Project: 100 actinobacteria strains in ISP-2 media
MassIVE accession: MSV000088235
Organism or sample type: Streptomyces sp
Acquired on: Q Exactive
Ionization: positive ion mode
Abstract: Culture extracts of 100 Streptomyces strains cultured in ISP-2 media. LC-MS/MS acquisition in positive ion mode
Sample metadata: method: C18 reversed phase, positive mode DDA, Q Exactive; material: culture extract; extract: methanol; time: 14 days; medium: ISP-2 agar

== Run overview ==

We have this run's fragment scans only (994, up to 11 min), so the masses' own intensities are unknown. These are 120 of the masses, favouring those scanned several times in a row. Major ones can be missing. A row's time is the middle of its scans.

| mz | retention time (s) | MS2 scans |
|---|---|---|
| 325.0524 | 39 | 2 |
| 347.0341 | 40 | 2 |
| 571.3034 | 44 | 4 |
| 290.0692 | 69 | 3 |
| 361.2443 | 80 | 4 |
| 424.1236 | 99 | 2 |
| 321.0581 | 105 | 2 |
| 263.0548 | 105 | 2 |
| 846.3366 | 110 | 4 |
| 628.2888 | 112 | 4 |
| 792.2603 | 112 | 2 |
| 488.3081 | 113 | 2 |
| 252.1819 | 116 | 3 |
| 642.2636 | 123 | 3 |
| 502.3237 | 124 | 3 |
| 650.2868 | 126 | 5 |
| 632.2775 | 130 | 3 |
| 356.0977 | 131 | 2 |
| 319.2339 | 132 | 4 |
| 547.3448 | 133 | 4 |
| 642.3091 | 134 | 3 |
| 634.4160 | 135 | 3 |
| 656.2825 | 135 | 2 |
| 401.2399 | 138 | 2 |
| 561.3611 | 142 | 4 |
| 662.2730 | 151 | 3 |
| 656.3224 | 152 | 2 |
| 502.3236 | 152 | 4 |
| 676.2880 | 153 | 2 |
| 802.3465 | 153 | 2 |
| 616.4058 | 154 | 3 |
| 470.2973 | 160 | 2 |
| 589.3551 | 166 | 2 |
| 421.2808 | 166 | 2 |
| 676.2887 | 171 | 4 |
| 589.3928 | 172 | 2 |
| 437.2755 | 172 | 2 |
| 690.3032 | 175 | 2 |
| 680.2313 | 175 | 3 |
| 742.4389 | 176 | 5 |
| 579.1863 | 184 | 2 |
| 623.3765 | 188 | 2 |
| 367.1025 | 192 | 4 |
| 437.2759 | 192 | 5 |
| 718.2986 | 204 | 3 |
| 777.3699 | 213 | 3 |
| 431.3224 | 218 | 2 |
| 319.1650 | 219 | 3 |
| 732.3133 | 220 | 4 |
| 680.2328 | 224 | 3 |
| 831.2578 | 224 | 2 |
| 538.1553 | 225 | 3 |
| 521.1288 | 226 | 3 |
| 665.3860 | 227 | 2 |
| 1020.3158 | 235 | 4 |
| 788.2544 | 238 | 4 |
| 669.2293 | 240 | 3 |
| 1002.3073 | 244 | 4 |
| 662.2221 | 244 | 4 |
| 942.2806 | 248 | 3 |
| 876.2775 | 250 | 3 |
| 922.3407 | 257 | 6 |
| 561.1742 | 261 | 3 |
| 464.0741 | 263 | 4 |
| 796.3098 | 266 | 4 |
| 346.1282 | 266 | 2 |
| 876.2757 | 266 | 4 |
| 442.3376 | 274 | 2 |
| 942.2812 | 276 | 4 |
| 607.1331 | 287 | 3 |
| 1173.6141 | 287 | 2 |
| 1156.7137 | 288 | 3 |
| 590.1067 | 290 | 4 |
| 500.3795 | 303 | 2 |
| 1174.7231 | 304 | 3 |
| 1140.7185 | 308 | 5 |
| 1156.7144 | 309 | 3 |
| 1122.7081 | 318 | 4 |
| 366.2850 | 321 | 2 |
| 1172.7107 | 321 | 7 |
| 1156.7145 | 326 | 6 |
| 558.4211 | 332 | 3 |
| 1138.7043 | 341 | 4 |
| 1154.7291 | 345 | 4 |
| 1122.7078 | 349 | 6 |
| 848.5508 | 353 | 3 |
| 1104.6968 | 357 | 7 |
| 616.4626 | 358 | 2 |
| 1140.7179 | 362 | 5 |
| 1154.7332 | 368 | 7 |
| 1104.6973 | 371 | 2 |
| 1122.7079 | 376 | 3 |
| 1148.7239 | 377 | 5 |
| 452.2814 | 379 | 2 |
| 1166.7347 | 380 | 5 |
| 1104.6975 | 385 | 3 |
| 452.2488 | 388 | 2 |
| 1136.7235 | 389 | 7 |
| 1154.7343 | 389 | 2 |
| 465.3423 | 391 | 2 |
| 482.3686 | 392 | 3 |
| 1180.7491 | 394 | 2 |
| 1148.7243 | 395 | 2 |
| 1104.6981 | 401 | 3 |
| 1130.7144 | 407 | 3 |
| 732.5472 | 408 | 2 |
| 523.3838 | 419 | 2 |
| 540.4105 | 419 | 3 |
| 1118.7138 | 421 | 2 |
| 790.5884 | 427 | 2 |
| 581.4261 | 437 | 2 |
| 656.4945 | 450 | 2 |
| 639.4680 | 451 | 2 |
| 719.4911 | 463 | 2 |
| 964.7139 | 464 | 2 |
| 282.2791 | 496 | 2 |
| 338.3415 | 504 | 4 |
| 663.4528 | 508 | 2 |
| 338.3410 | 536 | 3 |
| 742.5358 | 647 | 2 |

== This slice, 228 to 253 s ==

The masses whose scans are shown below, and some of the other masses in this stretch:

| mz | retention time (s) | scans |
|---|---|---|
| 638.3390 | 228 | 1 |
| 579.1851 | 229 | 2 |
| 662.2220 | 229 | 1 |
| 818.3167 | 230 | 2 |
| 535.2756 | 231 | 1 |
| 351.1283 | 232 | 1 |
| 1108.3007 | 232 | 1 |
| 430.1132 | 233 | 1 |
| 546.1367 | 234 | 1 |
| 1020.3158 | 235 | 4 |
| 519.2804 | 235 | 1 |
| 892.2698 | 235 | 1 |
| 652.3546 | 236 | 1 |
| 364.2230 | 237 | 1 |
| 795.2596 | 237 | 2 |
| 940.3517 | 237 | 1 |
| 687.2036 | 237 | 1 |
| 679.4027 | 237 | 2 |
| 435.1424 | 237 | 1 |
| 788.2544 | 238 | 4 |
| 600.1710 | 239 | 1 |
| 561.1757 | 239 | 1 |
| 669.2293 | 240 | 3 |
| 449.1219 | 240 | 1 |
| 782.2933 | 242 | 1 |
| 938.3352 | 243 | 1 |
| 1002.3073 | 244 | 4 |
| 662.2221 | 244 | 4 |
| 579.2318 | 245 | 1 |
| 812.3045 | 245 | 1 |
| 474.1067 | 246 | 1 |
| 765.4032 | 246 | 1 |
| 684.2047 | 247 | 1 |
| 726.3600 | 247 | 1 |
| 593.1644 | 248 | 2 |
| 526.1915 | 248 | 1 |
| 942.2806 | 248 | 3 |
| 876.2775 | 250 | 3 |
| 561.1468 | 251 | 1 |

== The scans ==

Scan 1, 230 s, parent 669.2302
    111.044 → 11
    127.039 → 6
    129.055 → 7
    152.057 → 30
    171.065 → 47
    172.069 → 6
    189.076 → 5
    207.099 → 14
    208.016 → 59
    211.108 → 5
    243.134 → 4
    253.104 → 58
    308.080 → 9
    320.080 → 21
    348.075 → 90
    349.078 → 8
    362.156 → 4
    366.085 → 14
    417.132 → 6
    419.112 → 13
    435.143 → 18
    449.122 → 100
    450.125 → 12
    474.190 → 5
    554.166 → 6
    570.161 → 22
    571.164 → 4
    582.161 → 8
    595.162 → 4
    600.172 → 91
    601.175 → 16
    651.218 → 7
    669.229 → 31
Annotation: Fragments with one fitting formula: 129.055 C6H9O3+, 127.039 C6H7O3+, 111.044 C6H7O2+. Formula: undetermined. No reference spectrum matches.

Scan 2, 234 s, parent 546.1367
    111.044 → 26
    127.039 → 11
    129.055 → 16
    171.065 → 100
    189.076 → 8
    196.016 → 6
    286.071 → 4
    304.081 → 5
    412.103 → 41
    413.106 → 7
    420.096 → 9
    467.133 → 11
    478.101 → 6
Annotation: Fragments with one fitting formula: 129.055 C6H9O3+, 127.039 C6H7O3+, 111.044 C6H7O2+. Formula: undetermined. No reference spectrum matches.

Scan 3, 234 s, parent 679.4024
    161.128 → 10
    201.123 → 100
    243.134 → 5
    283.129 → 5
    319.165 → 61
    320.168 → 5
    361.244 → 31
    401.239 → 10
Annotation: C33H55N6O9+; most likely C33H54N6O9 as [M+H]+. No structure assigned.
Ranked candidates for C33H54N6O9 [M+H]+:
CC(=O)N(O)CCCCCNC(=O)CCC(=O)N(O)CCCCCNC(=O)CCC(=O)N(O)CCCCCNC(=O)Cc1ccccc1: 0.23
CC(=O)NCCCCCN(O)C(=O)CCC(=O)NCCCCCN(O)C(=O)CCC(=O)NCCCCCN(O)C(=O)Cc1ccccc1 (in silico): 0.03
something else: 0.74
Peak formulas, by exact mass:
401.239 = C18H33N4O6+
361.244 = C16H33N4O5+
283.129 = C13H19N2O5+
243.134 = C11H19N2O4+
201.123 = C9H17N2O3+
161.128 = C7H17N2O2+

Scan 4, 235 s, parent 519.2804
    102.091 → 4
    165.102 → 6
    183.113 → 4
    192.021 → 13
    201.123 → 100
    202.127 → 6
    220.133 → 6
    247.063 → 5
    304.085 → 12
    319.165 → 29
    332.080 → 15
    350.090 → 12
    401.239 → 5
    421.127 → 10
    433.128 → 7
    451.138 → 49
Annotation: [M+H]+ of C26H38N4O7, probably O=C(CCC(=O)N(O)CCCCCN1C(=O)CCC1=O)NCCCCCN(O)C(=O)Cc1ccccc1.
Ranked candidates for C26H38N4O7 [M+H]+:
O=C(CCC(=O)N(O)CCCCCN1C(=O)CCC1=O)NCCCCCN(O)C(=O)Cc1ccccc1: 0.71
something else: 0.29
Peak formulas, by exact mass:
401.239 = C18H33N4O6+ (*N(O)CCCCCNC(=O)CCC(=O)N(O)CCCCCN1C(=O)CCC1=O)
319.165 = C17H23N2O4+ (*C(=O)CCC(=O)NCCCCCN(O)C(=O)Cc1ccccc1)
220.133 = C13H18NO2+ (*CCCCCN(O)C(=O)Cc1ccccc1)
201.123 = C9H17N2O3+ (*N(O)CCCCCN1C(=O)CCC1=O)
183.113 = C9H15N2O2+
165.102 = C9H13N2O+
102.091 = C5H12NO+

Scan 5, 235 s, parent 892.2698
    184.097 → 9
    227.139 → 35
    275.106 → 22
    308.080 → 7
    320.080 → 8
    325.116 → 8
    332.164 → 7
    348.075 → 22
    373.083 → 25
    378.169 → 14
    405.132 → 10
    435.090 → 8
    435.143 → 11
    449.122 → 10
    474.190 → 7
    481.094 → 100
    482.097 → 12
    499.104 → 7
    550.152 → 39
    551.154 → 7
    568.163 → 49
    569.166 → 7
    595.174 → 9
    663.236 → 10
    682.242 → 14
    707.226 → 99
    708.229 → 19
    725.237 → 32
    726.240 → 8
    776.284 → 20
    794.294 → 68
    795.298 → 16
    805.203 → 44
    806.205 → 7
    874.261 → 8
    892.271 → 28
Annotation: Mass differences fit H3PO4 to 794.294, C12H20O10 to 568.163. Formula: undetermined. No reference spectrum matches.

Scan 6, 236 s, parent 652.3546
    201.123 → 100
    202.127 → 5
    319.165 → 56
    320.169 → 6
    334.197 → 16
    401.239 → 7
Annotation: Ion formula probably C29H51N5NaO10+. This ion alone may not settle the call.
Peak formulas, by exact mass:
334.197 = C14H28N3O6+
319.165 = C17H23N2O4+
201.123 = C9H17N2O3+

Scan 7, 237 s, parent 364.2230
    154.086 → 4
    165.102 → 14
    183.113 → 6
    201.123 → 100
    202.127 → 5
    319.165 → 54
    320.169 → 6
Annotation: Ion formula probably C19H30N3O4+.
Peak formulas, by exact mass:
319.165 = C17H23N2O4+ (C2H7N lost)
201.123 = C9H17N2O3+
183.113 = C9H15N2O2+
165.102 = C9H13N2O+
154.086 = C8H12NO2+

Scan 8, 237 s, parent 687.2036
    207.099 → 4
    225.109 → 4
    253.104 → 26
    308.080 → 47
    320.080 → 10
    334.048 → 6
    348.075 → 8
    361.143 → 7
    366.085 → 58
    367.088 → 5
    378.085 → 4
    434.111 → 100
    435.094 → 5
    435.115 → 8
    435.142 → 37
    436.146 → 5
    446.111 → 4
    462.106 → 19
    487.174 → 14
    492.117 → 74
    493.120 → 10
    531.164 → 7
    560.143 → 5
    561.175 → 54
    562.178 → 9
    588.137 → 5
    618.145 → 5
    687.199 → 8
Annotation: Ranked ion formulas (unconfirmed): C32H35N2O15+ 0.34. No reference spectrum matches.

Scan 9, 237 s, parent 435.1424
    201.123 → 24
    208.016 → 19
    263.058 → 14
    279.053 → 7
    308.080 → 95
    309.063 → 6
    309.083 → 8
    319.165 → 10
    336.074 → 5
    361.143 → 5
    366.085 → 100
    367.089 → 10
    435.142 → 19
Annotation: [M+H]+ of C20H23ClN4O5; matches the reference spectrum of Cn1cc(C2=NC(C)(C(=O)NC(C(=O)O)C3CCCN3)CO2)c2c(O)cc(Cl)cc21. Class: Organic acids and derivatives > Carboxylic acids and derivatives.
Peak formulas, by exact mass:
435.142 = C20H24ClN4O5+ (precursor)
366.085 = C16H17ClN3O5+ (C4H7N lost)
361.143 = C18H22ClN4O2+ (C2H2O3 lost)
336.074 = C15H15ClN3O4+ (C5H9NO lost)
309.063 = C14H14ClN2O4+
308.080 = C14H15ClN3O3+ (*NC(=O)C1(C)COC(c2cn(C)c3cc(Cl)cc(O)c23)=N1)
279.053 = C13H12ClN2O3+
263.058 = C13H12ClN2O2+ (*C1(C)COC(c2cn(C)c3cc(Cl)cc(O)c23)=N1)
208.016 = C10H7ClNO2+

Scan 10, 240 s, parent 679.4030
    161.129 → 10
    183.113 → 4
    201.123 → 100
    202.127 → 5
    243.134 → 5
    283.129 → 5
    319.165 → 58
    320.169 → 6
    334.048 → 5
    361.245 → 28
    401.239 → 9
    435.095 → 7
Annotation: C33H55N6O9+; most likely C33H54N6O9 as [M+H]+. No structure assigned. Likely class: Benzene and substituted derivatives.
Ranked candidates for C33H54N6O9 [M+H]+:
CC(=O)N(O)CCCCCNC(=O)CCC(=O)N(O)CCCCCNC(=O)CCC(=O)N(O)CCCCCNC(=O)Cc1ccccc1: 0.23
CC(=O)NCCCCCN(O)C(=O)CCC(=O)NCCCCCN(O)C(=O)CCC(=O)NCCCCCN(O)C(=O)Cc1ccccc1 (in silico): 0.03
something else: 0.74
Peak formulas, by exact mass:
401.239 = C18H33N4O6+
361.245 = C16H33N4O5+
201.123 = C9H17N2O3+
183.113 = C9H15N2O2+
161.129 = C7H17N2O2+

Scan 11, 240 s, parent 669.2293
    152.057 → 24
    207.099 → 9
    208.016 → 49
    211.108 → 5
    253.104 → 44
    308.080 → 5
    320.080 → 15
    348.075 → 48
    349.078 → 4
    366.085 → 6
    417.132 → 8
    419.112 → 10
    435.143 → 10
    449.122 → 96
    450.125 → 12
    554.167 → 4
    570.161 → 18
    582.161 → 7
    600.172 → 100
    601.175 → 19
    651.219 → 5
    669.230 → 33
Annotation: Formula: undetermined. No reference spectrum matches.

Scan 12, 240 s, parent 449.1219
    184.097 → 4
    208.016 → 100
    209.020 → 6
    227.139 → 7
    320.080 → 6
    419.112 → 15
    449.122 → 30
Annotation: Mass differences fit CH2O to 419.112. Ranked ion formulas (unconfirmed): C17H25N2O10S+ 0.12. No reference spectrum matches.

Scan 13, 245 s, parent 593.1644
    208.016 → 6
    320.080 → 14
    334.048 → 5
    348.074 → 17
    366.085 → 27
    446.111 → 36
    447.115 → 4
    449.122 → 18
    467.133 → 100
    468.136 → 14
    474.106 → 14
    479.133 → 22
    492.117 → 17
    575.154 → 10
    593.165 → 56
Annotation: Ranked ion formulas (unconfirmed): C23H33N2O14S+ 0.17. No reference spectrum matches.

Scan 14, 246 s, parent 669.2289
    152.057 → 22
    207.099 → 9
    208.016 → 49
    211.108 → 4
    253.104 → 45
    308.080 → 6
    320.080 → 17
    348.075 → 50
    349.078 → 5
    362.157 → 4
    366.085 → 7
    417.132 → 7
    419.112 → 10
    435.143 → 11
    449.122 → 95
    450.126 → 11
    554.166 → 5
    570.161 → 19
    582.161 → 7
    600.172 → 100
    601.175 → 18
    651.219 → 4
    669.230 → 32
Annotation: Formula: undetermined. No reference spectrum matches.

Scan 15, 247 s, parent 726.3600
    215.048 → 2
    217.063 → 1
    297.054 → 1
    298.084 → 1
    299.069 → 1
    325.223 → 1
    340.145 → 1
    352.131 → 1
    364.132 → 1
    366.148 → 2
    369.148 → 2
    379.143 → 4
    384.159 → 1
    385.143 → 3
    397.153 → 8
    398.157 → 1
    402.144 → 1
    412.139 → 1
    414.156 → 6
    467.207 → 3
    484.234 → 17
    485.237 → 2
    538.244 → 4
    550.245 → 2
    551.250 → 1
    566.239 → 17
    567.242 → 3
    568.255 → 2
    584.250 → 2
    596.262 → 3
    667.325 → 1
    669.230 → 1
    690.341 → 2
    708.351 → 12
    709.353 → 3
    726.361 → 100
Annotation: Mass differences fit H2O to 708.351, 2 H2O to 690.341. Ranked ion formulas (unconfirmed): C38H52N3O11+ 0.43. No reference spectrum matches.

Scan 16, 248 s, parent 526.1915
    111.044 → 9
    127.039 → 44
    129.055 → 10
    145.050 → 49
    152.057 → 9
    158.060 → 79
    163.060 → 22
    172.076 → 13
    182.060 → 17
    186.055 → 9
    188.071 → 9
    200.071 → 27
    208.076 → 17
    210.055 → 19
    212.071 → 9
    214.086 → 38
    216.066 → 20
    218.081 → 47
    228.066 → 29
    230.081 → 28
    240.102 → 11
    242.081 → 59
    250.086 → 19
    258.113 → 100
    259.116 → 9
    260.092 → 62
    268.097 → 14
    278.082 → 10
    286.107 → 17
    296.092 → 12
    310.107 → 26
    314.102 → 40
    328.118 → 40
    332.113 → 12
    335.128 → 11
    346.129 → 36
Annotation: C24H32NO12+; most likely C24H31NO12 as [M+H]+. No structure assigned.
Peak formulas, by exact mass:
346.129 = C18H20NO6+
335.128 = C21H19O4+
332.113 = C17H18NO6+
328.118 = C18H18NO5+
314.102 = C17H16NO5+
286.107 = C16H16NO4+
278.082 = C17H12NO3+
268.097 = C16H14NO3+
260.092 = C14H14NO4+
258.113 = C15H16NO3+
250.086 = C16H12NO2+
242.081 = C14H12NO3+
240.102 = C15H14NO2+
230.081 = C13H12NO3+
228.066 = C13H10NO3+
218.081 = C12H12NO3+
216.066 = C12H10NO3+
214.086 = C13H12NO2+
212.071 = C13H10NO2+
210.055 = C13H8NO2+
208.076 = C14H10NO+
200.071 = C12H10NO2+
188.071 = C11H10NO2+
186.055 = C11H8NO2+
182.060 = C12H8NO+
172.076 = C11H10NO+
163.060 = C6H11O5+
158.060 = C10H8NO+
145.050 = C6H9O4+
129.055 = C6H9O3+
127.039 = C6H7O3+
111.044 = C6H7O2+

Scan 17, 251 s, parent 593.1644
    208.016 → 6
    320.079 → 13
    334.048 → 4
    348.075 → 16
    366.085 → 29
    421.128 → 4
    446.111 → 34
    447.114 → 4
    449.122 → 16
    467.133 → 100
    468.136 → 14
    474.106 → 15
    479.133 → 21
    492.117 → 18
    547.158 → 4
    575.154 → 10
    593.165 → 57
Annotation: Ranked ion formulas (unconfirmed): C23H33N2O14S+ 0.17. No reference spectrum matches.

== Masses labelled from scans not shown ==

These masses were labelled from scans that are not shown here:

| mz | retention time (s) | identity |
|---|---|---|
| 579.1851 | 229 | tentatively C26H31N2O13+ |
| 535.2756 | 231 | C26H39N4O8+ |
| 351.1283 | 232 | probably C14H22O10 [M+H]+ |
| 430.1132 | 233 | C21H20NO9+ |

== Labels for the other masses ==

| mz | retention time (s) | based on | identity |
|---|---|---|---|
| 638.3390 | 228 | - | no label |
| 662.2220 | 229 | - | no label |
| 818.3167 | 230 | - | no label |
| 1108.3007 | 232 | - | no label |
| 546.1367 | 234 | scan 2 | no label |
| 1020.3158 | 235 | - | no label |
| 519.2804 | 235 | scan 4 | likely O=C(CCC(=O)N(O)CCCCCN1C(=O)CCC1=O)NCCCCCN(O)C(=O)Cc1ccccc1, C26H38N4O7 [M+H]+ |
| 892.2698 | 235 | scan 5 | no label |
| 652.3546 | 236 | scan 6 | tentatively C29H51N5NaO10+ |
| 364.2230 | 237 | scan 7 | tentatively C19H30N3O4+ |
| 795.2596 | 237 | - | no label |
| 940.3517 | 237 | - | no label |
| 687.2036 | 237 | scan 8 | no label |
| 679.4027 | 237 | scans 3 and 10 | probably C33H54N6O9 [M+H]+ |
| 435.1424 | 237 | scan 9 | putatively Cn1cc(C2=NC(C)(C(=O)NC(C(=O)O)C3CCCN3)CO2)c2c(O)cc(Cl)cc21, C20H23ClN4O5 [M+H]+ |
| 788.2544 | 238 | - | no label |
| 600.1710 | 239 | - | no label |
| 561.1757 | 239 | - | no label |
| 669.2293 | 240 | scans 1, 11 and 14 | no label |
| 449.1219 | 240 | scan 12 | no label |
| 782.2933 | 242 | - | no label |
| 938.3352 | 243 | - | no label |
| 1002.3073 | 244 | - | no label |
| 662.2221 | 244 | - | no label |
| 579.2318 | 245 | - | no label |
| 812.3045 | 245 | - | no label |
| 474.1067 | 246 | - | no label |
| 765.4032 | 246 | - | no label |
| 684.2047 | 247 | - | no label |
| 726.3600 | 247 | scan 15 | no label |
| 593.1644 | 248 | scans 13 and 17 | no label |
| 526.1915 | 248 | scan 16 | probably C24H31NO12 [M+H]+ |
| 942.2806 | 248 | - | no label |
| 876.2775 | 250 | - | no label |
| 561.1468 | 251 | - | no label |